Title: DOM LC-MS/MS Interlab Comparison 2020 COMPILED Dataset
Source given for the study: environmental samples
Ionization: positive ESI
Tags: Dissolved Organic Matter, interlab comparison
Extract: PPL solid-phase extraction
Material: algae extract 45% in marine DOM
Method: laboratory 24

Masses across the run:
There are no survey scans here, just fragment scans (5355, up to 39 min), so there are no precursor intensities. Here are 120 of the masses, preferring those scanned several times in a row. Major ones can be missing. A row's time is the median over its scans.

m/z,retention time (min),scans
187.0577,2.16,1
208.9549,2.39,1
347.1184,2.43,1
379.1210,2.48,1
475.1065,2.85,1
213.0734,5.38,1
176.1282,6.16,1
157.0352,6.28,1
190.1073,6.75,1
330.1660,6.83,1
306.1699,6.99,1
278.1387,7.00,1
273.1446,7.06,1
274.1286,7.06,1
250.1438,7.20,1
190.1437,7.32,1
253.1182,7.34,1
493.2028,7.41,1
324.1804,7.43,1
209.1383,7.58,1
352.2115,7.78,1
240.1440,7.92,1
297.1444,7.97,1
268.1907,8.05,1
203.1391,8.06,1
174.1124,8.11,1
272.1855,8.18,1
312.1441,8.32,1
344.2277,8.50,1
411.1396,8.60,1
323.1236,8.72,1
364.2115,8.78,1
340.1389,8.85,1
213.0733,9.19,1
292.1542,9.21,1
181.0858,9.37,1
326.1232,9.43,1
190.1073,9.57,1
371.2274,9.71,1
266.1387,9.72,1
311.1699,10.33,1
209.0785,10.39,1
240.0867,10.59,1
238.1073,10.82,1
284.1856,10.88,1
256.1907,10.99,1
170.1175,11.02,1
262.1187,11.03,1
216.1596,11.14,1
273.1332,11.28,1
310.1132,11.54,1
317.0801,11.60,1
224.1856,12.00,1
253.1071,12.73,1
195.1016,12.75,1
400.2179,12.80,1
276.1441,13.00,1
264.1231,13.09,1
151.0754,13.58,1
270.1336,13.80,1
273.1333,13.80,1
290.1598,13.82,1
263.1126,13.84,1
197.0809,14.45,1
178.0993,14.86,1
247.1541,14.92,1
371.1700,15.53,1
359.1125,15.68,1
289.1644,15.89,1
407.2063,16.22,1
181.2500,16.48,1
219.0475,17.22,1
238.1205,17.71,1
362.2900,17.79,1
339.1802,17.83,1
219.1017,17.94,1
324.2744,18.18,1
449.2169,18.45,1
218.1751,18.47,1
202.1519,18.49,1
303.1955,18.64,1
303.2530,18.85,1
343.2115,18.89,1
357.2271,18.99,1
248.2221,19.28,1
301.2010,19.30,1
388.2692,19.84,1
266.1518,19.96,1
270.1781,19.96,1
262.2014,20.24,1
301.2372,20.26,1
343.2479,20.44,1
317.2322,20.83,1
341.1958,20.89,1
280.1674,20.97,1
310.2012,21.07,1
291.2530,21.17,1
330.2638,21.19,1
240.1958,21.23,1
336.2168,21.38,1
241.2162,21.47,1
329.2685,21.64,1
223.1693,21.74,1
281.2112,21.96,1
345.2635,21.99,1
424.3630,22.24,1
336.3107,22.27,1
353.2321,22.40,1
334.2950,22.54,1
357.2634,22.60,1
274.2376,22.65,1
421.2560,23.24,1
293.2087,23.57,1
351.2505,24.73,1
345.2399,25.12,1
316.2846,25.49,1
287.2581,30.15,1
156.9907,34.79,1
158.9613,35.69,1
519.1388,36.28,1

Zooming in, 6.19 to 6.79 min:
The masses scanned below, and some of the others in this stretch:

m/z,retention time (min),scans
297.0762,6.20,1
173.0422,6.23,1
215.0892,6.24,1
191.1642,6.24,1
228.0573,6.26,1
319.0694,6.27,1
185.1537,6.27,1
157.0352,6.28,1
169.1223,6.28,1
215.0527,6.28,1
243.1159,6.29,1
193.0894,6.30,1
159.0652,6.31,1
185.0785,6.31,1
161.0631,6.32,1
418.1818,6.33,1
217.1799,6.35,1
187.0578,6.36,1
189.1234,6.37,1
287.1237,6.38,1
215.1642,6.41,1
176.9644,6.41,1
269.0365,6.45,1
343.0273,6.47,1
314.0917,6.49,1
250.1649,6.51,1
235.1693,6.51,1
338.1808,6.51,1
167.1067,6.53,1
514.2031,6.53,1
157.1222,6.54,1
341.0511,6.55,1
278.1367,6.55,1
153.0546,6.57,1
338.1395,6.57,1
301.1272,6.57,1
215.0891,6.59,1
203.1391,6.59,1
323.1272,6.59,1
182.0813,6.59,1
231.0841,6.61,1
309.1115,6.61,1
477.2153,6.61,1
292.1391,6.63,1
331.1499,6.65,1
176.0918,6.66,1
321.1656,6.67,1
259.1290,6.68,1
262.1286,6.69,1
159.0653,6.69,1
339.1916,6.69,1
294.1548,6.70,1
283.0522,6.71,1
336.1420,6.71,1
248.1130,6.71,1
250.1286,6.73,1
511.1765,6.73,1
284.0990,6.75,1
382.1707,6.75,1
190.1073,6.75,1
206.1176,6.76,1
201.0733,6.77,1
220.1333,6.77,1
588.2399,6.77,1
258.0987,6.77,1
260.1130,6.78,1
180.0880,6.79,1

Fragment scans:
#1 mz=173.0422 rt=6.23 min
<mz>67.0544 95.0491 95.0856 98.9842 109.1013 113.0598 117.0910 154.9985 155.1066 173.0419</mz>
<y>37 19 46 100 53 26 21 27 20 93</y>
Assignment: Formula: undetermined. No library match.

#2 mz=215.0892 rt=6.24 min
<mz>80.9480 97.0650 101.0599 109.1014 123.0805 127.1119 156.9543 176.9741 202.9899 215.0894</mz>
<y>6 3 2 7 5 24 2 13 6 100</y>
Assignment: Ion C8H16NaO5+, likely [M+Na]+ of C8H16O5; structure open. This scan alone may not settle the call.
Peaks: m/z 97.0650 C6H9O+; m/z 101.0599 C5H9O2+; m/z 123.0805 C8H11O+; m/z 215.0894 C8H16NaO5+ precursor

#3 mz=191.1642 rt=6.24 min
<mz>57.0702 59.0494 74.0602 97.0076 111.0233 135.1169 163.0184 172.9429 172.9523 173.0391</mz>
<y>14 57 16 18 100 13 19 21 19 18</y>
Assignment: Ion C10H23O3+, likely [M+H]+ of C10H22O3; structure open.

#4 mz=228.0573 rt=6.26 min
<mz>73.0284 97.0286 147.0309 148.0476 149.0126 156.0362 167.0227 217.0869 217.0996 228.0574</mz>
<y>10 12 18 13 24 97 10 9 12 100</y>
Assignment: By mass alone: 73.0284 C3H5O2+. Formula: undetermined. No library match.

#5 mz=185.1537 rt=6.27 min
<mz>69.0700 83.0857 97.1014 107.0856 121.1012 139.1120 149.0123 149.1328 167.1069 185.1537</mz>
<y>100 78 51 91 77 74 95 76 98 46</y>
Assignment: Tentatively delta-Undecalactone, CCCCCCC1CCCC(=O)O1 or a related isomer (C11H20O2, [M+H]+).
Structure candidates for C11H20O2 [M+H]+, most likely first: delta-Undecalactone, CCCCCCC1CCCC(=O)O1, p=19%; CCCCCCC1(C)CCC(=O)O1, p=4%; other, p=77%
Peaks: m/z 69.0700 C5H9+; m/z 83.0857 C6H11+; m/z 97.1014 C7H13+ loss of C4H8O2; m/z 107.0856 C8H11+; m/z 121.1012 C9H13+; m/z 139.1120 C9H15O+ loss of C2H6O; m/z 149.1328 C11H17+ loss of 2 H2O; m/z 185.1537 C11H21O2+ precursor

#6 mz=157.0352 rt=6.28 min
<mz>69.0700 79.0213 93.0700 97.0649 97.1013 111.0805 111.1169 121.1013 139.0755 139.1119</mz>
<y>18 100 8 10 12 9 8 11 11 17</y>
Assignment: Ion formula probably C4H13O2S2+.
Peaks: m/z 79.0213 C2H7OS+ loss of C2H6OS

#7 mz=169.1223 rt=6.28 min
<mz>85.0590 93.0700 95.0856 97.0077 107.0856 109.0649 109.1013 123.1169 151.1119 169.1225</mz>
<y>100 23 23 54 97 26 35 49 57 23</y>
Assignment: Ion C10H17O2+, likely [M+H]+ of C10H16O2; structure open.
Peaks: m/z 93.0700 C7H9+ loss of C3H8O2; m/z 95.0856 C7H11+ loss of C3H6O2; m/z 107.0856 C8H11+ loss of C2H6O2; m/z 109.0649 C7H9O+ loss of C3H8O; m/z 109.1013 C8H13+ loss of C2H4O2; m/z 123.1169 C9H15+ loss of CH2O2; m/z 151.1119 C10H15O+ loss of H2O; m/z 169.1225 C10H17O2+ precursor

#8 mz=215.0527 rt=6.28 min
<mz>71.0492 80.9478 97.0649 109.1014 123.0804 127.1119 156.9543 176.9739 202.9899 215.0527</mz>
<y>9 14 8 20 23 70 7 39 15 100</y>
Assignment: Ion C7H12NaO6+, likely [M+Na]+ of C7H12O6; structure open.

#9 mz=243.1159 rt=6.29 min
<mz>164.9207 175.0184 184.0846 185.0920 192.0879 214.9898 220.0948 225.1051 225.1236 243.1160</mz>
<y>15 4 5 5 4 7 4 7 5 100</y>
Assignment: Precursor loses H2O to 225.1051. Formula: undetermined. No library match.

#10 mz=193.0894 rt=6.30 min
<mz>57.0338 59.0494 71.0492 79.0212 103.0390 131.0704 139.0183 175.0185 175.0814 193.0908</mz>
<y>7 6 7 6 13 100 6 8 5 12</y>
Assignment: Ion formula probably C8H17O3S+.
Peaks: m/z 57.0338 C3H5O+; m/z 59.0494 C3H7O+; m/z 71.0492 C4H7O+; m/z 79.0212 C2H7OS+; m/z 103.0390 C4H7O3+ loss of C4H10S; m/z 131.0704 C6H11O3+ loss of C2H6S; m/z 193.0908 C8H17O3S+ precursor

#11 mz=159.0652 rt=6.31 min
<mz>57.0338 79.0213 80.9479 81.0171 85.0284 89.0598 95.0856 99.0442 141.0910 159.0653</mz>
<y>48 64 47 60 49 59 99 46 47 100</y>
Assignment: Ion C7H11O4+, likely [M+H]+ of C7H10O4; structure open.

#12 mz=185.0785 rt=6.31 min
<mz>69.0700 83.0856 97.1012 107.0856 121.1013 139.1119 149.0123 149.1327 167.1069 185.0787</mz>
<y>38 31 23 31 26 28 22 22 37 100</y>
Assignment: Ion formula probably C7H14NaO4+.

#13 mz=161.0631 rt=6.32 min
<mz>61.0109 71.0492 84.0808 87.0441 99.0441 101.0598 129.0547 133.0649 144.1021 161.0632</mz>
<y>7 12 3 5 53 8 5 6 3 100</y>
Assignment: Ion formula probably C7H13O2S+. The call may need more than this one scan.
Peaks: m/z 61.0109 C2H5S+; m/z 71.0492 C4H7O+ loss of C3H6OS; m/z 87.0441 C4H7O2+ loss of C3H6S; m/z 99.0441 C5H7O2+ loss of C2H6S; m/z 101.0598 C5H9O2+ loss of C2H4S; m/z 161.0632 C7H13O2S+ precursor

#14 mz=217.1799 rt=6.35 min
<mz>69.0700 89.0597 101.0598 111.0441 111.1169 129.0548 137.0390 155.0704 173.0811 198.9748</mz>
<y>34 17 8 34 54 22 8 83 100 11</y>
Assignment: Ion C12H25O3+, likely [M+H]+ of C12H24O3; structure open.

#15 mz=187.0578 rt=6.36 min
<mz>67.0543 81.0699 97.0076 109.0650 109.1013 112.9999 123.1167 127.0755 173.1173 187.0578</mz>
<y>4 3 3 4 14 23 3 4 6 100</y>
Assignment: Formula: undetermined. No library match.

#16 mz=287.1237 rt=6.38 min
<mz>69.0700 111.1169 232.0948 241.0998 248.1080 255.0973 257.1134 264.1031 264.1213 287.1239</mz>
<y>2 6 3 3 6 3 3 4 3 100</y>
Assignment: Precursor loses CH2O to 257.1134, CH4O to 255.0973. By mass alone: 111.1169 C8H15+, 69.0700 C5H9+. Formula: undetermined. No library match.

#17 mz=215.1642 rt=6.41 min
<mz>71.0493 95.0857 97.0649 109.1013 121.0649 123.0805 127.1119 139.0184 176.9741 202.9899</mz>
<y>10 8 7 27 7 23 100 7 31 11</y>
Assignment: Ion C12H23O3+, likely [M+H]+ of C12H22O3; structure open.
Peaks: m/z 71.0493 C4H7O+; m/z 95.0857 C7H11+; m/z 97.0649 C6H9O+; m/z 109.1013 C8H13+; m/z 127.1119 C8H15O+ loss of C4H8O2

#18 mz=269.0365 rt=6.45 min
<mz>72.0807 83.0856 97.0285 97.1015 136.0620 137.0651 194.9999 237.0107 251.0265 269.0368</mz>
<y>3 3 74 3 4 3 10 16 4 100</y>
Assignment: Precursor loses CH4O to 237.0107. Candidate ion formulas, none certain: C16H10ClO2+, score 0.59; C15H10O3P+, score 0.10. Assuming C16H10ClO2+: assigned ions: 251.0265 C16H8ClO+, 97.0285 C5H5O2+. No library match.

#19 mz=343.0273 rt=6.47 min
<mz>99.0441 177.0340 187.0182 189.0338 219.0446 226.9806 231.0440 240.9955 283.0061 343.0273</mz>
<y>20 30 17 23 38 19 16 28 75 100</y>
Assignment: Ion formula probably C17H11O6S+.

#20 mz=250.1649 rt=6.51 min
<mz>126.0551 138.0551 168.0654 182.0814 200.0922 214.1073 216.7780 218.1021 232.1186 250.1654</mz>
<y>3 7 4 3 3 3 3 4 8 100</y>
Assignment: Formula: undetermined. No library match.

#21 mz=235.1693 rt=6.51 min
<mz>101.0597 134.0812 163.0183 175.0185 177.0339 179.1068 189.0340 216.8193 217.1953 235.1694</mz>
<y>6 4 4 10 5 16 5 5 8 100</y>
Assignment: Ion C15H23O2+, likely [M+H]+ of C15H22O2; structure open.

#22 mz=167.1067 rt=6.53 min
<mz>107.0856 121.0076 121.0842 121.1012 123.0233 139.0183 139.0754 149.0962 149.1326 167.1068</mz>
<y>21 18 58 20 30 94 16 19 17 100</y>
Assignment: Ion C10H15O2+, likely [M+H]+ of C10H14O2; structure open.

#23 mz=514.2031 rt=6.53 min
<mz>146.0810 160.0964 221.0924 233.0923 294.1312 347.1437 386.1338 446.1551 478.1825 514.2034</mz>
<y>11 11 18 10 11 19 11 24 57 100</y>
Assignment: Precursor loses 2 H2O to 478.1825. By mass alone: 146.0810 C6H12NO3+. Formula: undetermined. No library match.

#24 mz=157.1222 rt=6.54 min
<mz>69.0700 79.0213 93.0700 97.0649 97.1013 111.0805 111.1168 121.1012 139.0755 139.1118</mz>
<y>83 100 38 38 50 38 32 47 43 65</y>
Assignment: Ion C9H17O2+, likely [M+H]+ of C9H16O2; structure open.
Structure candidates for C9H16O2 [M+H]+, most likely first: Delta-nonalactone, CCCCC1CCCC(=O)O1, p=10%; other, p=90%
Peaks: m/z 69.0700 C5H9+ loss of C4H8O2; m/z 93.0700 C7H9+; m/z 97.0649 C6H9O+ loss of C3H8O; m/z 97.1013 C7H13+ loss of C2H4O2; m/z 111.0805 C7H11O+ loss of C2H6O; m/z 111.1168 C8H15+ loss of CH2O2; m/z 121.1012 C9H13+ loss of 2 H2O; m/z 139.1118 C9H15O+ loss of H2O

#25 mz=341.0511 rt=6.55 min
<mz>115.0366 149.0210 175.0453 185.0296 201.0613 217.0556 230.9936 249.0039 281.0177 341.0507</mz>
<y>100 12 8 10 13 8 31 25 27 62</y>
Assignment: Ion formula probably C9H18NaO10S+.
Peaks: m/z 115.0366 C3H8NaO3+; m/z 185.0296 C4H9O8+; m/z 201.0613 C5H13O8+; m/z 217.0556 C5H13O9+; m/z 249.0039 C6H10NaO7S+ loss of C3H8O3; m/z 341.0507 C9H18NaO10S+ precursor

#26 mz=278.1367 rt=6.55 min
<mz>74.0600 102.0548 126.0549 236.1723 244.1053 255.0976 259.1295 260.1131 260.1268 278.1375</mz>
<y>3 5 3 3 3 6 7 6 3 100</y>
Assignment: Precursor loses H2O to 260.1268. By mass alone: 126.0549 C6H8NO2+, 102.0548 C4H8NO2+, 74.0600 C3H8NO+. Formula: undetermined. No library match.

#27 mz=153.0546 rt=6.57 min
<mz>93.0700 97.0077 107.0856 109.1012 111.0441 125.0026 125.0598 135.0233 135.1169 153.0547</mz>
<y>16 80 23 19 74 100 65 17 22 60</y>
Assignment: Ion C8H9O3+, likely [M+H]+ of C8H8O3; structure open.

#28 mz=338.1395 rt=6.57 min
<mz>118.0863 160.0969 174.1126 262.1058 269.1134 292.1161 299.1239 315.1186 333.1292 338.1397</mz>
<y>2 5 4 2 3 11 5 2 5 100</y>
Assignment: By mass alone: 174.1126 C8H16NO3+, 160.0969 C7H14NO3+, 118.0863 C5H12NO2+. Formula: undetermined. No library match.

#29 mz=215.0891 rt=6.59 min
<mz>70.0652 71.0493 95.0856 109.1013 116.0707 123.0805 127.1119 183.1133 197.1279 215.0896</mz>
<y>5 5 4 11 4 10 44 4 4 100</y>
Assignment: By mass alone: 71.0493 C4H7O+, 70.0652 C4H8N+. Formula: undetermined. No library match.

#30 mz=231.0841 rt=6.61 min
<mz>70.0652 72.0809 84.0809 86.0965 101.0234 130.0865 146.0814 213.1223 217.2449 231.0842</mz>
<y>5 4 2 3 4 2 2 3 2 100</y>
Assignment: By mass alone: 84.0809 C5H10N+, 72.0809 C4H10N+, 70.0652 C4H8N+. Commonly read as 84.0809 (lysine or pipecolate immonium), 70.0652 (proline immonium), though other structures fit. Formula: undetermined. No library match.

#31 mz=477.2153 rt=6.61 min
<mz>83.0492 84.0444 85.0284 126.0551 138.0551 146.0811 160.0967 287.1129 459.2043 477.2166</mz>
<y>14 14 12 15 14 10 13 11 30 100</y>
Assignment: Precursor loses H2O to 459.2043. By mass alone: 160.0967 C7H14NO3+, 146.0811 C6H12NO3+, 138.0551 C7H8NO2+, 126.0551 C6H8NO2+, 85.0284 C4H5O2+, 84.0444 C4H6NO+, 83.0492 C5H7O+. Commonly read as 84.0444 (glutamate or glutamine fragment), though other structures fit. Formula: undetermined. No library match.

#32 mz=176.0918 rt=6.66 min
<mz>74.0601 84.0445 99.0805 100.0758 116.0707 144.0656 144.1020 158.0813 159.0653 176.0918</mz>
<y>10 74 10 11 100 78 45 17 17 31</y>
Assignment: Tentatively dimethyl 2-aminopentanedioate, COC(=O)CCC(N)C(=O)OC or a related isomer (C7H13NO4, [M+H]+).
Structure candidates for C7H13NO4 [M+H]+, most likely first: dimethyl 2-aminopentanedioate, COC(=O)CCC(N)C(=O)OC, p=39%; other, p=61%
Peaks: m/z 74.0601 C3H8NO+; m/z 84.0445 C4H6NO+ loss of C3H8O3; m/z 99.0805 C6H11O+ loss of CH3NO3; m/z 100.0758 C5H10NO+ loss of C2H4O3; m/z 116.0707 C5H10NO2+ loss of C2H4O2; m/z 144.0656 C6H10NO3+ loss of CH4O; m/z 158.0813 C7H12NO3+ loss of H2O; m/z 159.0653 C7H11O4+ loss of NH3; m/z 176.0918 C7H14NO4+ precursor

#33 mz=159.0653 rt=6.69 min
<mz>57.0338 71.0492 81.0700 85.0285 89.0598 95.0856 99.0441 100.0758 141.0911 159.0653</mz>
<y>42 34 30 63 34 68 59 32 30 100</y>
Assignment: Ion C7H11O4+, likely [M+H]+ of C7H10O4; structure open.
Peaks: m/z 57.0338 C3H5O+; m/z 71.0492 C4H7O+ loss of C3H4O3; m/z 81.0700 C6H9+ loss of CH2O4; m/z 85.0285 C4H5O2+ loss of C3H6O2; m/z 89.0598 C4H9O2+ loss of C3H2O2; m/z 99.0441 C5H7O2+ loss of C2H4O2; m/z 159.0653 C7H11O4+ precursor

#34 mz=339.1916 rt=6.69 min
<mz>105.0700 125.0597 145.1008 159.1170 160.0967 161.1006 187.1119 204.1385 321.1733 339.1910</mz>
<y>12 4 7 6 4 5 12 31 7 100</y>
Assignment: Ion formula probably C17H27N2O5+.
Peaks: m/z 105.0700 C8H9+; m/z 125.0597 C7H9O2+; m/z 145.1008 C11H13+; m/z 159.1170 C12H15+; m/z 160.0967 C7H14NO3+; m/z 187.1119 C13H15O+; m/z 204.1385 C13H18NO+; m/z 339.1910 C17H27N2O5+ precursor

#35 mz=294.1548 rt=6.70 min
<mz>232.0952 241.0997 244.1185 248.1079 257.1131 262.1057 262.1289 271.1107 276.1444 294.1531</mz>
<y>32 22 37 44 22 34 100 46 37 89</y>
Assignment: Ion C12H24NO7+, likely [M+H]+ of C12H23NO7; structure open.
Peaks: m/z 244.1185 C11H18NO5+; m/z 262.1289 C11H20NO6+ loss of CH4O; m/z 276.1444 C12H22NO6+ loss of H2O; m/z 294.1531 C12H24NO7+ precursor

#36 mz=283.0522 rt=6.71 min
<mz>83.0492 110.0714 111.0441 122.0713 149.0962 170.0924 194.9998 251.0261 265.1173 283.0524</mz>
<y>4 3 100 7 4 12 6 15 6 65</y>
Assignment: Precursor loses CH4O to 251.0261. Candidate ion formulas, none certain: C17H12ClO2+, score 0.33. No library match.

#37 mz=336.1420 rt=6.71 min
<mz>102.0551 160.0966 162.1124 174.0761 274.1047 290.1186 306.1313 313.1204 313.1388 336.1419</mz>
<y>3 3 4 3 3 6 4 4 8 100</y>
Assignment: Ion formula probably C15H23NNaO6+. This ion alone may not settle the call.
Peaks: m/z 102.0551 C4H8NO2+; m/z 160.0966 C7H14NO3+; m/z 162.1124 C7H16NO3+; m/z 174.0761 C7H12NO4+; m/z 274.1047 C13H17NNaO4+ loss of C2H6O2; m/z 306.1313 C14H21NNaO5+ loss of CH2O; m/z 336.1419 C15H23NNaO6+ precursor

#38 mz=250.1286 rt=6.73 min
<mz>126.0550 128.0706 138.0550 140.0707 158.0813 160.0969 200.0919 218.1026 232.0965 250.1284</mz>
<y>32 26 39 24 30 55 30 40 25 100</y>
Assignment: Ion C10H20NO6+, likely [M+H]+ of C10H19NO6; structure open.
Peaks: m/z 126.0550 C6H8NO2+; m/z 128.0706 C6H10NO2+; m/z 138.0550 C7H8NO2+; m/z 140.0707 C7H10NO2+; m/z 158.0813 C7H12NO3+ loss of C3H8O3; m/z 160.0969 C7H14NO3+ loss of C3H6O3; m/z 200.0919 C9H14NO4+; m/z 218.1026 C9H16NO5+ loss of CH4O; m/z 250.1284 C10H20NO6+ precursor

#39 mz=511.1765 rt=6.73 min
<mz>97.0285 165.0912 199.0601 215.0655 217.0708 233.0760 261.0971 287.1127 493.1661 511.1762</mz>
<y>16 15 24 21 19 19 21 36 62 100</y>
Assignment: Precursor loses H2O to 493.1661. By mass alone: 165.0912 C10H13O2+, 97.0285 C5H5O2+. Formula: undetermined. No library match.

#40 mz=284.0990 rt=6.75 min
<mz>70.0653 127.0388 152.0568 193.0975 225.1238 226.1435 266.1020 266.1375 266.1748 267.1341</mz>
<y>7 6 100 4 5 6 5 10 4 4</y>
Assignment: Ion C10H14N5O5+, likely [M+H]+ of C10H13N5O5; structure open.
Peaks: m/z 70.0653 C4H8N+; m/z 127.0388 C6H7O3+; m/z 152.0568 C5H6N5O+

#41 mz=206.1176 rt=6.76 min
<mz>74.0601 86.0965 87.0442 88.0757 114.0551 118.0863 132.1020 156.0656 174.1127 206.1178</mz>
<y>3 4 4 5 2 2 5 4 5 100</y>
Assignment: Ion formula probably C12H16NO2+.
Peaks: m/z 74.0601 C3H8NO+; m/z 86.0965 C5H12N+; m/z 87.0442 C4H7O2+; m/z 88.0757 C4H10NO+; m/z 114.0551 C5H8NO2+ loss of C7H8; m/z 118.0863 C5H12NO2+ loss of C7H4; m/z 206.1178 C12H16NO2+ precursor

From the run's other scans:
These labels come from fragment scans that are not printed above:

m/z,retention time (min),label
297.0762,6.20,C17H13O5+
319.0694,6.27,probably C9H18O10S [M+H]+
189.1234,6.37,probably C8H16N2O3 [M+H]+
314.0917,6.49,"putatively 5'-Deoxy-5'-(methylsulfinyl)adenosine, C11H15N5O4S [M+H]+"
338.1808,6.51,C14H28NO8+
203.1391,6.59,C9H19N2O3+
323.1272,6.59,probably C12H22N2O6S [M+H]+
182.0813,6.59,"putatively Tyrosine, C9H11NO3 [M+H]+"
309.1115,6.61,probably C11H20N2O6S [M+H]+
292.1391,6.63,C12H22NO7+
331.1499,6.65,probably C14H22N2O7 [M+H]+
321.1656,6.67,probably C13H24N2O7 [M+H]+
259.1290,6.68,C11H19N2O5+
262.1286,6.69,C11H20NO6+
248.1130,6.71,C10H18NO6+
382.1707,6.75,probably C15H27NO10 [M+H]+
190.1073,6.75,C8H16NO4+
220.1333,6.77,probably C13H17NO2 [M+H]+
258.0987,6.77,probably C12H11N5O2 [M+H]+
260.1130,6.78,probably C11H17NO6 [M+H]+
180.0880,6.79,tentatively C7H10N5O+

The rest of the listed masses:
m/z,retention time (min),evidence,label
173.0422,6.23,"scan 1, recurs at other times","unknown (perhaps background, or a peak's tail)"
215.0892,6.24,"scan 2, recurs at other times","probably C8H16O5 [M+Na]+ (perhaps background, or a peak's tail)"
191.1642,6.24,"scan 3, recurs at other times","probably C10H22O3 [M+H]+ (perhaps background, or a peak's tail)"
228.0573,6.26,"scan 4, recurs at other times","unknown (perhaps background, or a peak's tail)"
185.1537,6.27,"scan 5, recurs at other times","tentatively delta-Undecalactone or an isomer, C11H20O2 [M+H]+ (perhaps background, or a peak's tail)"
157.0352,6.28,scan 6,tentatively C4H13O2S2+
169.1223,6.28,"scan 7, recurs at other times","probably C10H16O2 [M+H]+ (perhaps background, or a peak's tail)"
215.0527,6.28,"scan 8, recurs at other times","probably C7H12O6 [M+Na]+ (perhaps background, or a peak's tail)"
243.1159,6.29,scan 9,unknown
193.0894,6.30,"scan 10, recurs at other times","tentatively C8H17O3S+ (perhaps background, or a peak's tail)"
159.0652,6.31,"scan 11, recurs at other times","probably C7H10O4 [M+H]+ (perhaps background, or a peak's tail)"
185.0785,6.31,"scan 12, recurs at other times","tentatively C7H14NaO4+ (perhaps background, or a peak's tail)"
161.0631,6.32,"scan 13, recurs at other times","tentatively C7H13O2S+ (perhaps background, or a peak's tail)"
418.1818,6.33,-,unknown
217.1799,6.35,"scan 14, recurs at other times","probably C12H24O3 [M+H]+ (perhaps background, or a peak's tail)"
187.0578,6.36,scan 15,unknown
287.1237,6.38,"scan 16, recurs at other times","unknown (perhaps background, or a peak's tail)"
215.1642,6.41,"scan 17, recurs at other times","probably C12H22O3 [M+H]+ (perhaps background, or a peak's tail)"
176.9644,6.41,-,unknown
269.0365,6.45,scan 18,unknown
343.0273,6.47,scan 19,tentatively C17H11O6S+
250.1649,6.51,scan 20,unknown
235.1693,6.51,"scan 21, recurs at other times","probably C15H22O2 [M+H]+ (perhaps background, or a peak's tail)"
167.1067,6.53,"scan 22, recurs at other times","probably C10H14O2 [M+H]+ (perhaps background, or a peak's tail)"
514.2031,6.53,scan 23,unknown
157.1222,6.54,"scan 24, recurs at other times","probably C9H16O2 [M+H]+ (perhaps background, or a peak's tail)"
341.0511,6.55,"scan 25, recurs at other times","tentatively C9H18NaO10S+ (perhaps background, or a peak's tail)"
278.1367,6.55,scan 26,unknown
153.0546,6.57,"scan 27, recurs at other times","probably C8H8O3 [M+H]+ (perhaps background, or a peak's tail)"
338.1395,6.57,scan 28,unknown
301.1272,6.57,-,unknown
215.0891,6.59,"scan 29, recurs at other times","unknown (perhaps background, or a peak's tail)"
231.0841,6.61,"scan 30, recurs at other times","unknown (perhaps background, or a peak's tail)"
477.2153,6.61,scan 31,unknown
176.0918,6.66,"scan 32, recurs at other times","tentatively dimethyl 2-aminopentanedioate or an isomer, C7H13NO4 [M+H]+ (perhaps background, or a peak's tail)"
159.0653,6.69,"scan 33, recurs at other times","probably C7H10O4 [M+H]+ (perhaps background, or a peak's tail)"
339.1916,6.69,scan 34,tentatively C17H27N2O5+
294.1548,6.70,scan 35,probably C12H23NO7 [M+H]+
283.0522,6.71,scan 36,unknown
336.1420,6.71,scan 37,tentatively C15H23NNaO6+
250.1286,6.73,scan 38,probably C10H19NO6 [M+H]+
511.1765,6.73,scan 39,unknown
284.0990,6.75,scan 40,probably C10H13N5O5 [M+H]+
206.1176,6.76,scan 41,tentatively C12H16NO2+
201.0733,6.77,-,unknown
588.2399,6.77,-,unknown